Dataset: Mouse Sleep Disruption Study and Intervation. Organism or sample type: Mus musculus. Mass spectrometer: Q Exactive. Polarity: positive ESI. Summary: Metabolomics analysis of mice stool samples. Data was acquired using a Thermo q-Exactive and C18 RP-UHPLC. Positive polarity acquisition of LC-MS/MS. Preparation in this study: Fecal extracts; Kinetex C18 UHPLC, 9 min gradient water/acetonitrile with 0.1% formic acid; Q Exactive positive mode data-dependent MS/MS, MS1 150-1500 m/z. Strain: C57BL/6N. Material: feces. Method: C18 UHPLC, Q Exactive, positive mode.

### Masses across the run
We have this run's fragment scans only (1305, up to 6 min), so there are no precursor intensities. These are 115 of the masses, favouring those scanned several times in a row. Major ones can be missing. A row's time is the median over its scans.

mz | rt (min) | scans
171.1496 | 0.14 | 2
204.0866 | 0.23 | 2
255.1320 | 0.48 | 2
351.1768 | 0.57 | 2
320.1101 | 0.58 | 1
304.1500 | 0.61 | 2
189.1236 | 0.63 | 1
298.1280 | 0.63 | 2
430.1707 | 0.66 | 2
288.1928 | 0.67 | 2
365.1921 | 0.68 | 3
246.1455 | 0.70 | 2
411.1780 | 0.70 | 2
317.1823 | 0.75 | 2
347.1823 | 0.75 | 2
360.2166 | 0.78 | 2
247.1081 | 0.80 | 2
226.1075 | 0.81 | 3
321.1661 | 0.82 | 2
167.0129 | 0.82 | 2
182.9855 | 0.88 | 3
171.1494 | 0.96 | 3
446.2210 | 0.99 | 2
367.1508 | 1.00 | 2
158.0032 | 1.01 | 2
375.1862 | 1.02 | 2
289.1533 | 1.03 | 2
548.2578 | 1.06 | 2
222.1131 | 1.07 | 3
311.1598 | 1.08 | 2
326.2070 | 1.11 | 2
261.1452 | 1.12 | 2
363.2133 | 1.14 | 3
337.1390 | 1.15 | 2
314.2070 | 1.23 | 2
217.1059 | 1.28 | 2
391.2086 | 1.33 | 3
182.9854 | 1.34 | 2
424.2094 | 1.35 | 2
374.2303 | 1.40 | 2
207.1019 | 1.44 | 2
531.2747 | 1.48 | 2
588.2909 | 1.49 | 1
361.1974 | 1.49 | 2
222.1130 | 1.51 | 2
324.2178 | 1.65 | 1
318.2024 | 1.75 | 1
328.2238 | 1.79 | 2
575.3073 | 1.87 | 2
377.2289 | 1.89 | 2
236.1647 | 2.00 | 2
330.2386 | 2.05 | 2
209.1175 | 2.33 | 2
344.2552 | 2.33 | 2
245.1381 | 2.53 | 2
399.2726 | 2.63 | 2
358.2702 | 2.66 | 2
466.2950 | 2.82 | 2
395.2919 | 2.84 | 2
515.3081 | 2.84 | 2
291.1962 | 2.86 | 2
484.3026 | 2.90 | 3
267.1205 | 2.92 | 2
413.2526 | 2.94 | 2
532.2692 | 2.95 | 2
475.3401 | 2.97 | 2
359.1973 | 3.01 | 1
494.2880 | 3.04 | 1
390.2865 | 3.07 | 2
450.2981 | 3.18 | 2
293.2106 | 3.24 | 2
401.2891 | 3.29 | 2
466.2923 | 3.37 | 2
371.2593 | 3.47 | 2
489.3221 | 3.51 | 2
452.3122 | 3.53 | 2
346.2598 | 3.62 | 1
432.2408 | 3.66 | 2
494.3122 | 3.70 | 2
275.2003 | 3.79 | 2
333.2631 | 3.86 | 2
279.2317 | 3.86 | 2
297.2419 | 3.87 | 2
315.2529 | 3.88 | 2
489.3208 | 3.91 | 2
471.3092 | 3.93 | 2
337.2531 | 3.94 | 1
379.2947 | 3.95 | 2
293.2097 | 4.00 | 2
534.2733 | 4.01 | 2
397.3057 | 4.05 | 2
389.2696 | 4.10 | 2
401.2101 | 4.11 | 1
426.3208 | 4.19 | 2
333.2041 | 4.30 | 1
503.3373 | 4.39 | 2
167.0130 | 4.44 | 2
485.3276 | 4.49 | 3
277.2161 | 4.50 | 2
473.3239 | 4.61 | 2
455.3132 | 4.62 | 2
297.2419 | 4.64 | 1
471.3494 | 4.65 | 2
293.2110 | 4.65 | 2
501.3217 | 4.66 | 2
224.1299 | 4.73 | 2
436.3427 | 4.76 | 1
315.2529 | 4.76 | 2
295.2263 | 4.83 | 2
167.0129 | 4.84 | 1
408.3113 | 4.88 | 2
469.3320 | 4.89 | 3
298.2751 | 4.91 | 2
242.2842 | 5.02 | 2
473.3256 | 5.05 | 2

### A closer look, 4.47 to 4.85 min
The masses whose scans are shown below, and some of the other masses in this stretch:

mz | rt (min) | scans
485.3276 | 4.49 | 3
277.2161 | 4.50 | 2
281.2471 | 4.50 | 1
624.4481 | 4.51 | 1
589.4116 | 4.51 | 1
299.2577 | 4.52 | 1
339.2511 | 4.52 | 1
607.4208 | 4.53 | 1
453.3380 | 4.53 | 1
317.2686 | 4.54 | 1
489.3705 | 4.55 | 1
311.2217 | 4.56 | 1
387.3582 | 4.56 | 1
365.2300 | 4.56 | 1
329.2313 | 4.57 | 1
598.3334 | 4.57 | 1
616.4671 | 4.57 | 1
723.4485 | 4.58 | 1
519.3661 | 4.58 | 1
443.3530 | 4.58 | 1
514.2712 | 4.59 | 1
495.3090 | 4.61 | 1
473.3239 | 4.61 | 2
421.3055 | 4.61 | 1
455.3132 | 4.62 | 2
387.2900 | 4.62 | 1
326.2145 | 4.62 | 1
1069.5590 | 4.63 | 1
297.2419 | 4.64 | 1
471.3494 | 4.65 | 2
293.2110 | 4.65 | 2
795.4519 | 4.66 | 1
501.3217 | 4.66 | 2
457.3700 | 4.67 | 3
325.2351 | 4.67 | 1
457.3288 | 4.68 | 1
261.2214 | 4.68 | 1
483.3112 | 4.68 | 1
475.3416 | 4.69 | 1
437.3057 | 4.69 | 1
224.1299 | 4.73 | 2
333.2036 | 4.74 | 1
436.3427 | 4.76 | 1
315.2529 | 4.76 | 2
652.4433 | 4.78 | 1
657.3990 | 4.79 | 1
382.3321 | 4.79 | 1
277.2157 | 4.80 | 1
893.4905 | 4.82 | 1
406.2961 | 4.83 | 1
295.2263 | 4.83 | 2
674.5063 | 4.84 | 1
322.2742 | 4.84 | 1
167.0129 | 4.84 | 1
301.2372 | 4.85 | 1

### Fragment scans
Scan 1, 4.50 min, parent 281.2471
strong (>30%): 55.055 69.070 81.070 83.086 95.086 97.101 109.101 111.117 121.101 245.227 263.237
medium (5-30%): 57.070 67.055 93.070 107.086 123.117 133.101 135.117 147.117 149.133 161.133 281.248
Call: Composition C18H33O2+; not identified further. Likely class: Fatty Acyls.
Annotated peaks:
- 55.055: C4H7+
- 57.070: C4H9+
- 67.055: C5H7+
- 69.070: C5H9+
- 81.070: C6H9+
- 83.086: C6H11+
- 93.070: C7H9+
- 95.086: C7H11+
- 97.101: C7H13+
- 107.086: C8H11+
- 109.101: C8H13+
- 111.117: C8H15+
- 121.101: C9H13+
- 123.117: C9H15+
- 133.101: C10H13+
- 135.117: C10H15+
- 147.117: C11H15+
- 149.133: C11H17+
- 245.227: C18H29+ (loss of 2 H2O)
- 263.237: C18H31O+ (loss of H2O)
- 281.248: C18H33O2+ precursor

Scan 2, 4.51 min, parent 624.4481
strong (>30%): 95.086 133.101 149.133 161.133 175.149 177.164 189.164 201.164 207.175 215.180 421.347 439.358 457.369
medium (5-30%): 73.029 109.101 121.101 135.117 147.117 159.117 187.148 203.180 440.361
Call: C35H62NO8+; most likely C35H58O8 as [M+NH4]+. No structure assigned.
Structure candidates for C35H58O8 [M+NH4]+, most likely first:
- CC1(C)CC2C3=CCC4C5(C)CCC(O)C(C)(CO)C5CCC4(C)C3(C)CCC2(C)C(OC2OCC(O)C(O)C2O)C1O (0.13)
- CC1(C)CC2C3=CCC4C5(C)CCC(O)C(C)(CO)C5CCC4(C)C3(C)CCC2(C)C(O)C1OC1OCC(O)C(O)C1O (0.05)
- something else (0.82)
Annotated peaks:
- 73.029: C3H5O2+
- 95.086: C7H11+
- 109.101: C8H13+
- 121.101: C9H13+
- 133.101: C10H13+
- 135.117: C10H15+
- 147.117: C11H15+
- 149.133: C11H17+
- 159.117: C12H15+
- 161.133: C12H17+
- 175.149: C13H19+
- 177.164: C13H21+
- 187.148: C14H19+
- 189.164: C14H21+
- 201.164: C15H21+
- 203.180: C15H23+
- 207.175: C14H23O+
- 215.180: C16H23+
- 457.369: C30H49O3+

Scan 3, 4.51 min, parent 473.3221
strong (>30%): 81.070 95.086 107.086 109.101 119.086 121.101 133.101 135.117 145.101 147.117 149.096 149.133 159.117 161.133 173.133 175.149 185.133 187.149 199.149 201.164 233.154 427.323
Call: Tentative composition C27H46NaO5+. This ion alone may not settle the call.
Annotated peaks:
- 81.070: C6H9+
- 95.086: C7H11+
- 107.086: C8H11+
- 109.101: C8H13+
- 119.086: C9H11+
- 121.101: C9H13+
- 133.101: C10H13+
- 135.117: C10H15+
- 145.101: C11H13+
- 147.117: C11H15+
- 149.096: C10H13O+
- 149.133: C11H17+
- 159.117: C12H15+
- 161.133: C12H17+
- 173.133: C13H17+
- 175.149: C13H19+
- 185.133: C14H17+
- 187.149: C14H19+
- 199.149: C15H19+
- 201.164: C15H21+
- 233.154: C15H21O2+

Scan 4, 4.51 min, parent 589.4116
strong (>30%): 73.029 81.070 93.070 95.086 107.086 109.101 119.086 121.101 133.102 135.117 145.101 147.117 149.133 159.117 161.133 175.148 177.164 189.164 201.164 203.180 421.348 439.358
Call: Elutes with scan 2, and together they fit one molecule, C35H58O8, as [M+NH4]+ there and [M+H-H2O]+ here. That would make the ion C35H57O7+.
Annotated peaks:
- 73.029: C3H5O2+
- 81.070: C6H9+
- 93.070: C7H9+
- 95.086: C7H11+
- 107.086: C8H11+
- 109.101: C8H13+
- 119.086: C9H11+
- 121.101: C9H13+
- 133.102: C10H13+
- 135.117: C10H15+
- 145.101: C11H13+
- 147.117: C11H15+
- 149.133: C11H17+
- 159.117: C12H15+
- 161.133: C12H17+
- 175.148: C13H19+
- 177.164: C13H21+
- 189.164: C14H21+
- 201.164: C15H21+
- 203.180: C15H23+
- 421.348: C30H45O+
- 439.358: C30H47O2+

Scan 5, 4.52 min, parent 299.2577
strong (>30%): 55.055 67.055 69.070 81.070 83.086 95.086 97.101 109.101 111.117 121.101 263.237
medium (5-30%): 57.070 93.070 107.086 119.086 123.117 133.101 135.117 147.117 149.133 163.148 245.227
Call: Composition C18H35O3+; not identified further.
Annotated peaks:
- 55.055: C4H7+
- 57.070: C4H9+
- 67.055: C5H7+
- 69.070: C5H9+
- 81.070: C6H9+
- 83.086: C6H11+
- 93.070: C7H9+
- 95.086: C7H11+
- 97.101: C7H13+
- 107.086: C8H11+
- 109.101: C8H13+
- 111.117: C8H15+
- 119.086: C9H11+
- 121.101: C9H13+
- 123.117: C9H15+
- 133.101: C10H13+
- 135.117: C10H15+
- 147.117: C11H15+
- 149.133: C11H17+
- 163.148: C12H19+
- 245.227: C18H29+ (loss of 3 H2O)
- 263.237: C18H31O+ (loss of 2 H2O)

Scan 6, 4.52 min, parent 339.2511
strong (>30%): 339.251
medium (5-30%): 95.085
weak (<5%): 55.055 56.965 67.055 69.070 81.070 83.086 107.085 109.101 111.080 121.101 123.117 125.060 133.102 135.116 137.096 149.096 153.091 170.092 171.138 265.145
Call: [M+Na]+ of C18H36O4; probably 9,10-Dihydroxystearic acid, CCCCCCCCC(O)C(O)CCCCCCCC(=O)O or a near isomer. Likely class: Fatty Acyls. This ion alone may not settle the call.
Annotated peaks:
- 55.055: C4H7+
- 67.055: C5H7+
- 69.070: C5H9+
- 81.070: C6H9+
- 83.086: C6H11+
- 95.085: C7H11+
- 107.085: C8H11+
- 109.101: C8H13+
- 111.080: C7H11O+
- 121.101: C9H13+
- 123.117: C9H15+
- 125.060: C7H9O2+
- 133.102: C10H13+
- 135.116: C10H15+
- 137.096: C9H13O+
- 149.096: C10H13O+
- 153.091: C9H13O2+
- 171.138: C10H19O2+
- 339.251: C18H36NaO4+ precursor

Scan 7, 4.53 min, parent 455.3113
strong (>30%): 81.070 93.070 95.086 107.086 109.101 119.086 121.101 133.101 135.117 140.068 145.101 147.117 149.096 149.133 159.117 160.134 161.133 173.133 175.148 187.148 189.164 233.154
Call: Composition C29H43O4+; not identified further.
Annotated peaks:
- 81.070: C6H9+
- 93.070: C7H9+
- 95.086: C7H11+
- 107.086: C8H11+
- 109.101: C8H13+
- 119.086: C9H11+
- 121.101: C9H13+
- 133.101: C10H13+
- 135.117: C10H15+
- 145.101: C11H13+
- 147.117: C11H15+
- 149.096: C10H13O+
- 149.133: C11H17+
- 159.117: C12H15+
- 161.133: C12H17+
- 173.133: C13H17+
- 175.148: C13H19+
- 187.148: C14H19+
- 189.164: C14H21+
- 233.154: C15H21O2+

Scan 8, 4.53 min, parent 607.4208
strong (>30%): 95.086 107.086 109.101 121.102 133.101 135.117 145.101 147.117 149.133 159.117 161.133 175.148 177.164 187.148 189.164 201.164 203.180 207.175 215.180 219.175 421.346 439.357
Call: Appears at about the same time as scan 2, and together they fit one molecule, C35H58O8, as [M+NH4]+ there and [M+H]+ here. That would make the ion C35H59O8+.
Structure candidates for C35H58O8 [M+H]+, most likely first:
- CC1(C)CC2C3=CCC4C5(C)CCC(O)C(C)(CO)C5CCC4(C)C3(C)CCC2(C)C(OC2OCC(O)C(O)C2O)C1O (0.13)
- CC1(C)CC2C3=CCC4C5(C)CCC(O)C(C)(CO)C5CCC4(C)C3(C)CCC2(C)C(O)C1OC1OCC(O)C(O)C1O (0.05)
- something else (0.82)
Annotated peaks:
- 95.086: C7H11+
- 107.086: C8H11+
- 109.101: C8H13+
- 121.102: C9H13+
- 133.101: C10H13+
- 135.117: C10H15+
- 145.101: C11H13+
- 147.117: C11H15+
- 149.133: C11H17+
- 159.117: C12H15+
- 161.133: C12H17+
- 175.148: C13H19+
- 177.164: C13H21+
- 187.148: C14H19+
- 189.164: C14H21+
- 201.164: C15H21+
- 203.180: C15H23+
- 207.175: C14H23O+
- 215.180: C16H23+
- 219.175: C15H23O+
- 439.357: C30H47O2+

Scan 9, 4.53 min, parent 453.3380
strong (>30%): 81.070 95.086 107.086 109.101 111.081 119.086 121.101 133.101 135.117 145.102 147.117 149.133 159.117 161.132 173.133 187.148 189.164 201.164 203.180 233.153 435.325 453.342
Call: Composition C30H45O3+; not identified further.
Annotated peaks:
- 81.070: C6H9+
- 95.086: C7H11+
- 107.086: C8H11+
- 109.101: C8H13+
- 111.081: C7H11O+
- 119.086: C9H11+
- 121.101: C9H13+
- 133.101: C10H13+
- 135.117: C10H15+
- 145.102: C11H13+
- 147.117: C11H15+
- 149.133: C11H17+
- 159.117: C12H15+
- 161.132: C12H17+
- 173.133: C13H17+
- 187.148: C14H19+
- 189.164: C14H21+
- 201.164: C15H21+
- 203.180: C15H23+
- 233.153: C15H21O2+
- 435.325: C30H43O2+ (loss of H2O)
- 453.342: C30H45O3+ precursor

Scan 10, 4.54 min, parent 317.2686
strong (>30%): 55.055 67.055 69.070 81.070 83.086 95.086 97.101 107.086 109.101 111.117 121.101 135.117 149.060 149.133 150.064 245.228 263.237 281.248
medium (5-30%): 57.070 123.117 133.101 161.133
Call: Appears at about the same time as scan 6, and together they fit one molecule, C18H36O4, as [M+Na]+ there and [M+H]+ here. [M+H]+ of C18H36O4; probably 9,10-Dihydroxystearic acid, CCCCCCCCC(O)C(O)CCCCCCCC(=O)O or a near isomer.
Annotated peaks:
- 55.055: C4H7+
- 57.070: C4H9+
- 67.055: C5H7+
- 69.070: C5H9+
- 81.070: C6H9+
- 83.086: C6H11+
- 95.086: C7H11+
- 97.101: C7H13+
- 107.086: C8H11+
- 109.101: C8H13+
- 111.117: C8H15+
- 121.101: C9H13+
- 123.117: C9H15+
- 133.101: C10H13+
- 135.117: C10H15+
- 149.133: C11H17+
- 161.133: C12H17+
- 245.228: C18H29+
- 263.237: C18H31O+ (loss of 3 H2O)
- 281.248: C18H33O2+ (loss of 2 H2O)

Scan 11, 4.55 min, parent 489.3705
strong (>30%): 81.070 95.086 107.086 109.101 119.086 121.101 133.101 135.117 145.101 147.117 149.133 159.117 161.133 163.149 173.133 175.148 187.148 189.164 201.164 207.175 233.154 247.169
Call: Fragments with one fitting formula: 173.133 C13H17+, 163.149 C12H19+, 161.133 C12H17+, 159.117 C12H15+, 149.133 C11H17+, 147.117 C11H15+, 145.101 C11H13+, 135.117 C10H15+, 133.101 C10H13+, 121.101 C9H13+, 119.086 C9H11+, 109.101 C8H13+, 107.086 C8H11+, 95.086 C7H11+, 81.070 C6H9+. Formula candidates: C34H49O2+, score 0.32; C29H49N2O4+, score 0.09.

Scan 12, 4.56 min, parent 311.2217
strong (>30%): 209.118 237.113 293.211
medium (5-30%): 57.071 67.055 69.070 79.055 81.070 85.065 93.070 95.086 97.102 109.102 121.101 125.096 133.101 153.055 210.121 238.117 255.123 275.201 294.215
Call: Composition C18H31O4+; not identified further.
Annotated peaks:
- 57.071: C4H9+
- 67.055: C5H7+
- 69.070: C5H9+
- 79.055: C6H7+
- 81.070: C6H9+
- 85.065: C5H9O+
- 93.070: C7H9+
- 95.086: C7H11+
- 97.102: C7H13+
- 109.102: C8H13+
- 121.101: C9H13+
- 125.096: C8H13O+
- 133.101: C10H13+
- 153.055: C8H9O3+
- 209.118: C12H17O3+
- 275.201: C18H27O2+ (loss of 2 H2O)
- 293.211: C18H29O3+ (loss of H2O)

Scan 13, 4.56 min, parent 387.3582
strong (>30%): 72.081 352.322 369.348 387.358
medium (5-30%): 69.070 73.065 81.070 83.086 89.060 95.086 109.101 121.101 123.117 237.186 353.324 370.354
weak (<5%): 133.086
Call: C22H47N2O3+; most likely C22H46N2O3 as [M+H]+. No structure assigned.
Structure candidates for C22H46N2O3 [M+H]+, most likely first:
- CCCCCCCCC(O)C(O)CCCCCCCC(=O)NCCCCN (in silico) (0.11)
- something else (0.89)
Annotated peaks:
- 69.070: C5H9+
- 72.081: C4H10N+
- 73.065: C4H9O+
- 81.070: C6H9+
- 83.086: C6H11+
- 95.086: C7H11+
- 109.101: C8H13+
- 121.101: C9H13+
- 123.117: C9H15+
- 352.322: C22H42NO2+ (loss of H2O + NH3)
- 369.348: C22H45N2O2+ (loss of H2O)
- 387.358: C22H47N2O3+ precursor

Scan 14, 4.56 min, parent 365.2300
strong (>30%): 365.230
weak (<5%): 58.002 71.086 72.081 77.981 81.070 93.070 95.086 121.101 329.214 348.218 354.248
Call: Tentative composition C21H33O5+. This scan alone may not settle the call.

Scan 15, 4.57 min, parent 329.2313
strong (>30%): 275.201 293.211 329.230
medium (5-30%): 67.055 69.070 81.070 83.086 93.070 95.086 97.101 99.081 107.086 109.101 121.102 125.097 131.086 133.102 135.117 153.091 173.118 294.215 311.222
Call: Composition C18H33O5+; not identified further. Likely class: Fatty Acyls.
Annotated peaks:
- 67.055: C5H7+
- 69.070: C5H9+
- 81.070: C6H9+
- 83.086: C6H11+
- 93.070: C7H9+
- 95.086: C7H11+
- 97.101: C7H13+
- 99.081: C6H11O+
- 107.086: C8H11+
- 109.101: C8H13+
- 121.102: C9H13+
- 125.097: C8H13O+
- 131.086: C10H11+
- 133.102: C10H13+
- 135.117: C10H15+
- 153.091: C9H13O2+
- 173.118: C9H17O3+
- 275.201: C18H27O2+ (loss of 3 H2O)
- 293.211: C18H29O3+ (loss of 2 H2O)
- 311.222: C18H31O4+ (loss of H2O)
- 329.230: C18H33O5+ precursor

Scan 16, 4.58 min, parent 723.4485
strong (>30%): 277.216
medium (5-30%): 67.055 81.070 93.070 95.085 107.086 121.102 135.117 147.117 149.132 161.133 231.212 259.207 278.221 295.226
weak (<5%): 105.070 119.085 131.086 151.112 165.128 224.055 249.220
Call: Fragments with one fitting formula: 161.133 C12H17+, 149.132 C11H17+, 147.117 C11H15+, 135.117 C10H15+, 121.102 C9H13+, 107.086 C8H11+, 95.085 C7H11+, 93.070 C7H9+, 81.070 C6H9+, 67.055 C5H7+.

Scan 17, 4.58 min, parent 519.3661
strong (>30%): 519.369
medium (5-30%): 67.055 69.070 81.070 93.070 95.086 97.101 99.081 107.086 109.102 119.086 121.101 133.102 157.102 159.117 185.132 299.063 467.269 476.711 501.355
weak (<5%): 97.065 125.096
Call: Tentative composition C29H52NaO6+. This scan alone may not settle the call.
Annotated peaks:
- 67.055: C5H7+
- 69.070: C5H9+
- 81.070: C6H9+
- 93.070: C7H9+
- 95.086: C7H11+
- 97.065: C6H9O+
- 97.101: C7H13+
- 99.081: C6H11O+
- 107.086: C8H11+
- 109.102: C8H13+
- 119.086: C9H11+
- 121.101: C9H13+
- 125.096: C8H13O+
- 133.102: C10H13+
- 157.102: C12H13+
- 159.117: C12H15+
- 185.132: C14H17+
- 501.355: C29H50NaO5+ (loss of H2O)
- 519.369: C29H52NaO6+ precursor

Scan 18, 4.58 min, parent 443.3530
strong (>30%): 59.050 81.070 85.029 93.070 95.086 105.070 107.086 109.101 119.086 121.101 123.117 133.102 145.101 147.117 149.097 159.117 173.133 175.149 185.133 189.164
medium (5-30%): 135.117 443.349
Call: C29H47O3+; most likely C29H46O3 as [M+H]+. No structure assigned. This scan alone may not settle the call.
Annotated peaks:
- 59.050: C3H7O+
- 81.070: C6H9+
- 85.029: C4H5O2+
- 93.070: C7H9+
- 95.086: C7H11+
- 105.070: C8H9+
- 107.086: C8H11+
- 109.101: C8H13+
- 119.086: C9H11+
- 121.101: C9H13+
- 123.117: C9H15+
- 133.102: C10H13+
- 135.117: C10H15+
- 145.101: C11H13+
- 147.117: C11H15+
- 149.097: C10H13O+
- 159.117: C12H15+
- 173.133: C13H17+
- 175.149: C13H19+
- 185.133: C14H17+
- 189.164: C14H21+
- 443.349: C29H47O3+ precursor

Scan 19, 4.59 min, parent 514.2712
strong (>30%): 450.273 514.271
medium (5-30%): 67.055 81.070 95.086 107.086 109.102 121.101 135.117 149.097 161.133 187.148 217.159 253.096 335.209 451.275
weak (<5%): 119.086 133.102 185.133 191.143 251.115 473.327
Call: Fragments with one fitting formula: 161.133 C12H17+, 135.117 C10H15+, 121.101 C9H13+, 109.102 C8H13+, 107.086 C8H11+, 95.086 C7H11+, 81.070 C6H9+, 67.055 C5H7+.

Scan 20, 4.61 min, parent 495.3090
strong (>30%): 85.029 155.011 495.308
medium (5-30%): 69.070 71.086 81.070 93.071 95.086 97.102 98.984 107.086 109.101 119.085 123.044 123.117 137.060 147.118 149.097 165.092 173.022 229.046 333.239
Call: Fragments with one fitting formula: 147.118 C11H15+, 123.117 C9H15+, 119.085 C9H11+, 109.101 C8H13+, 107.086 C8H11+, 97.102 C7H13+, 95.086 C7H11+, 93.071 C7H9+, 85.029 C4H5O2+, 81.070 C6H9+, 71.086 C5H11+, 69.070 C5H9+.

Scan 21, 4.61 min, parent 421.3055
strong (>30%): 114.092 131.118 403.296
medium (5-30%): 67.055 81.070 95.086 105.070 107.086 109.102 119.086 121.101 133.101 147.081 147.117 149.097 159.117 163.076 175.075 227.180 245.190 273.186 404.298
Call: Tentative composition C24H41N2O4+. This scan alone may not settle the call.
Annotated peaks:
- 67.055: C5H7+
- 81.070: C6H9+
- 95.086: C7H11+
- 105.070: C8H9+
- 107.086: C8H11+
- 109.102: C8H13+
- 114.092: C6H12NO+
- 119.086: C9H11+
- 121.101: C9H13+
- 131.118: C6H15N2O+
- 133.101: C10H13+
- 147.081: C10H11O+
- 147.117: C11H15+
- 149.097: C10H13O+
- 159.117: C12H15+
- 163.076: C10H11O2+
- 175.075: C11H11O2+
- 227.180: C17H23+
- 245.190: C17H25O+
- 273.186: C18H25O2+
- 403.296: C24H39N2O3+ (loss of H2O)

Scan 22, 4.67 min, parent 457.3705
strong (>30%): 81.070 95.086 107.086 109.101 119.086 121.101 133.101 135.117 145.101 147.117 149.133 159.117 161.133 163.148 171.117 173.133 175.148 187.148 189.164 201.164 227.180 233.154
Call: C30H49O3+; most likely C30H48O3 as [M+H]+. No structure assigned. This scan alone may not settle the call.
Annotated peaks:
- 81.070: C6H9+
- 95.086: C7H11+
- 107.086: C8H11+
- 109.101: C8H13+
- 119.086: C9H11+
- 121.101: C9H13+
- 133.101: C10H13+
- 135.117: C10H15+
- 145.101: C11H13+
- 147.117: C11H15+
- 149.133: C11H17+
- 159.117: C12H15+
- 161.133: C12H17+
- 163.148: C12H19+
- 171.117: C13H15+
- 173.133: C13H17+
- 175.148: C13H19+
- 187.148: C14H19+
- 189.164: C14H21+
- 201.164: C15H21+
- 227.180: C17H23+
- 233.154: C15H21O2+

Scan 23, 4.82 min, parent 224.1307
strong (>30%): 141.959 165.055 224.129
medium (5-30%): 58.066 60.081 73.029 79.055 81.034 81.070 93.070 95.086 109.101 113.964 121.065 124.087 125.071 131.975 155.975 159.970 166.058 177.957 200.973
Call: Fragments with one fitting formula: 60.081 C3H10N+, 58.066 C3H8N+.

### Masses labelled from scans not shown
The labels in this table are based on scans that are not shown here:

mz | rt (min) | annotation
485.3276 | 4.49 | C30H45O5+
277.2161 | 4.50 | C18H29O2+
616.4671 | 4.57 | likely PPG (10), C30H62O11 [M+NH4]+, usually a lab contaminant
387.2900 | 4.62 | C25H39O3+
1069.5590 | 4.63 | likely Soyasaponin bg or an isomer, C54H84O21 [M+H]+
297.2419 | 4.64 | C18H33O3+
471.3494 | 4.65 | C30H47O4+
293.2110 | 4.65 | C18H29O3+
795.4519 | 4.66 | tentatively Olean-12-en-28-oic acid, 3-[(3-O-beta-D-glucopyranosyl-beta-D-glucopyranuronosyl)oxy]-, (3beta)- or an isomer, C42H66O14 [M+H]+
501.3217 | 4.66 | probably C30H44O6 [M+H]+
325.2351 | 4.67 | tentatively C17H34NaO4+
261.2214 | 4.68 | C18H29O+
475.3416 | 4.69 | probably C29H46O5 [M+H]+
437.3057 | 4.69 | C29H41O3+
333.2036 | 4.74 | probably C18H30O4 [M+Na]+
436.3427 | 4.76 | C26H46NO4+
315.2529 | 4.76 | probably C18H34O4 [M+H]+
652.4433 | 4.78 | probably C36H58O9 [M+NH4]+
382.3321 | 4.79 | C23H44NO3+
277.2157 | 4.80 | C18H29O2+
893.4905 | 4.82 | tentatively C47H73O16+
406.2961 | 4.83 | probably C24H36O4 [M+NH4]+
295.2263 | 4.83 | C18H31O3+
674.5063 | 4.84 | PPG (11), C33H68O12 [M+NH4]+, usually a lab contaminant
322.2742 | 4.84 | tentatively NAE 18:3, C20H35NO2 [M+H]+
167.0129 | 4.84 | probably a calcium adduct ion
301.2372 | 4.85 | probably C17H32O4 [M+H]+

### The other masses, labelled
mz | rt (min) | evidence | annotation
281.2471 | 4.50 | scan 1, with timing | probably [M+H-2H2O]+ of the molecule that gives 317.2686 (likely 9,10-Dihydroxystearic acid or an isomer)
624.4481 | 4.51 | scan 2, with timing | probably [M+NH4]+ of the molecule that gives 607.4208 (C35H58O8)
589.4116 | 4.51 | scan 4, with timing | probably [M+H-H2O]+ of the molecule that gives 607.4208 (C35H58O8)
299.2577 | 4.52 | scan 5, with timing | probably [M+H-H2O]+ of the molecule that gives 317.2686 (likely 9,10-Dihydroxystearic acid or an isomer)
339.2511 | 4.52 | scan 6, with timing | probably [M+Na]+ of the molecule that gives 317.2686 (likely 9,10-Dihydroxystearic acid or an isomer)
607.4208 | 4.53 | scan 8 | probably C35H58O8 [M+H]+
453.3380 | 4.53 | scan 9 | C30H45O3+
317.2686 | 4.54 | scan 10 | likely 9,10-Dihydroxystearic acid or an isomer, C18H36O4 [M+H]+
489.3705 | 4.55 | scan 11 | unknown
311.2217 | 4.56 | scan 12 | C18H31O4+
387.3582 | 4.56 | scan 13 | probably C22H46N2O3 [M+H]+
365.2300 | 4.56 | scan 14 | tentatively C21H33O5+
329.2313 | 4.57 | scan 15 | C18H33O5+
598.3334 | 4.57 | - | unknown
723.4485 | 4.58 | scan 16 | unknown
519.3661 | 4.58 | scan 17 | tentatively C29H52NaO6+
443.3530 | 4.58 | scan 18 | probably C29H46O3 [M+H]+
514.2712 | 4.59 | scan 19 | unknown
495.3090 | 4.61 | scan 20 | unknown
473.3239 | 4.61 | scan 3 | tentatively C27H46NaO5+
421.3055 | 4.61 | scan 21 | tentatively C24H41N2O4+
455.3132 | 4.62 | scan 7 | C29H43O4+
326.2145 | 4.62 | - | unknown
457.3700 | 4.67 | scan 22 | probably C30H48O3 [M+H]+
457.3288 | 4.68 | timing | probably [M+H-H2O]+ of the molecule that gives 475.3416 (C29H46O5)
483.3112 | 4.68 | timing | probably [M+H-H2O]+ of the molecule that gives 501.3217 (C30H44O6)
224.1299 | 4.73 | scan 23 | unknown
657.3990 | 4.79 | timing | probably [M+Na]+ of the molecule that gives 652.4433 (C36H58O9)

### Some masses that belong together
- At 4.53 min, 3 masses probably come from one molecule, C35H58O8: 607.4208 [M+H]+, 624.4481 [M+NH4]+ and 589.4116 [M+H-H2O]+.
- At 4.54 min, 4 masses probably come from one molecule, likely 9,10-Dihydroxystearic acid or an isomer (C18H36O4): 317.2686 [M+H]+, 339.2511 [M+Na]+, 299.2577 [M+H-H2O]+ and 281.2471 [M+H-2H2O]+.
- At 4.66 min, 2 masses probably come from one molecule, C30H44O6: 501.3217 [M+H]+ and 483.3112 [M+H-H2O]+.
- At 4.69 min, 2 masses probably come from one molecule, C29H46O5: 475.3416 [M+H]+ and 457.3288 [M+H-H2O]+.
- At 4.78 min, 2 masses probably come from one molecule, C36H58O9: 652.4433 [M+NH4]+ and 657.3990 [M+Na]+.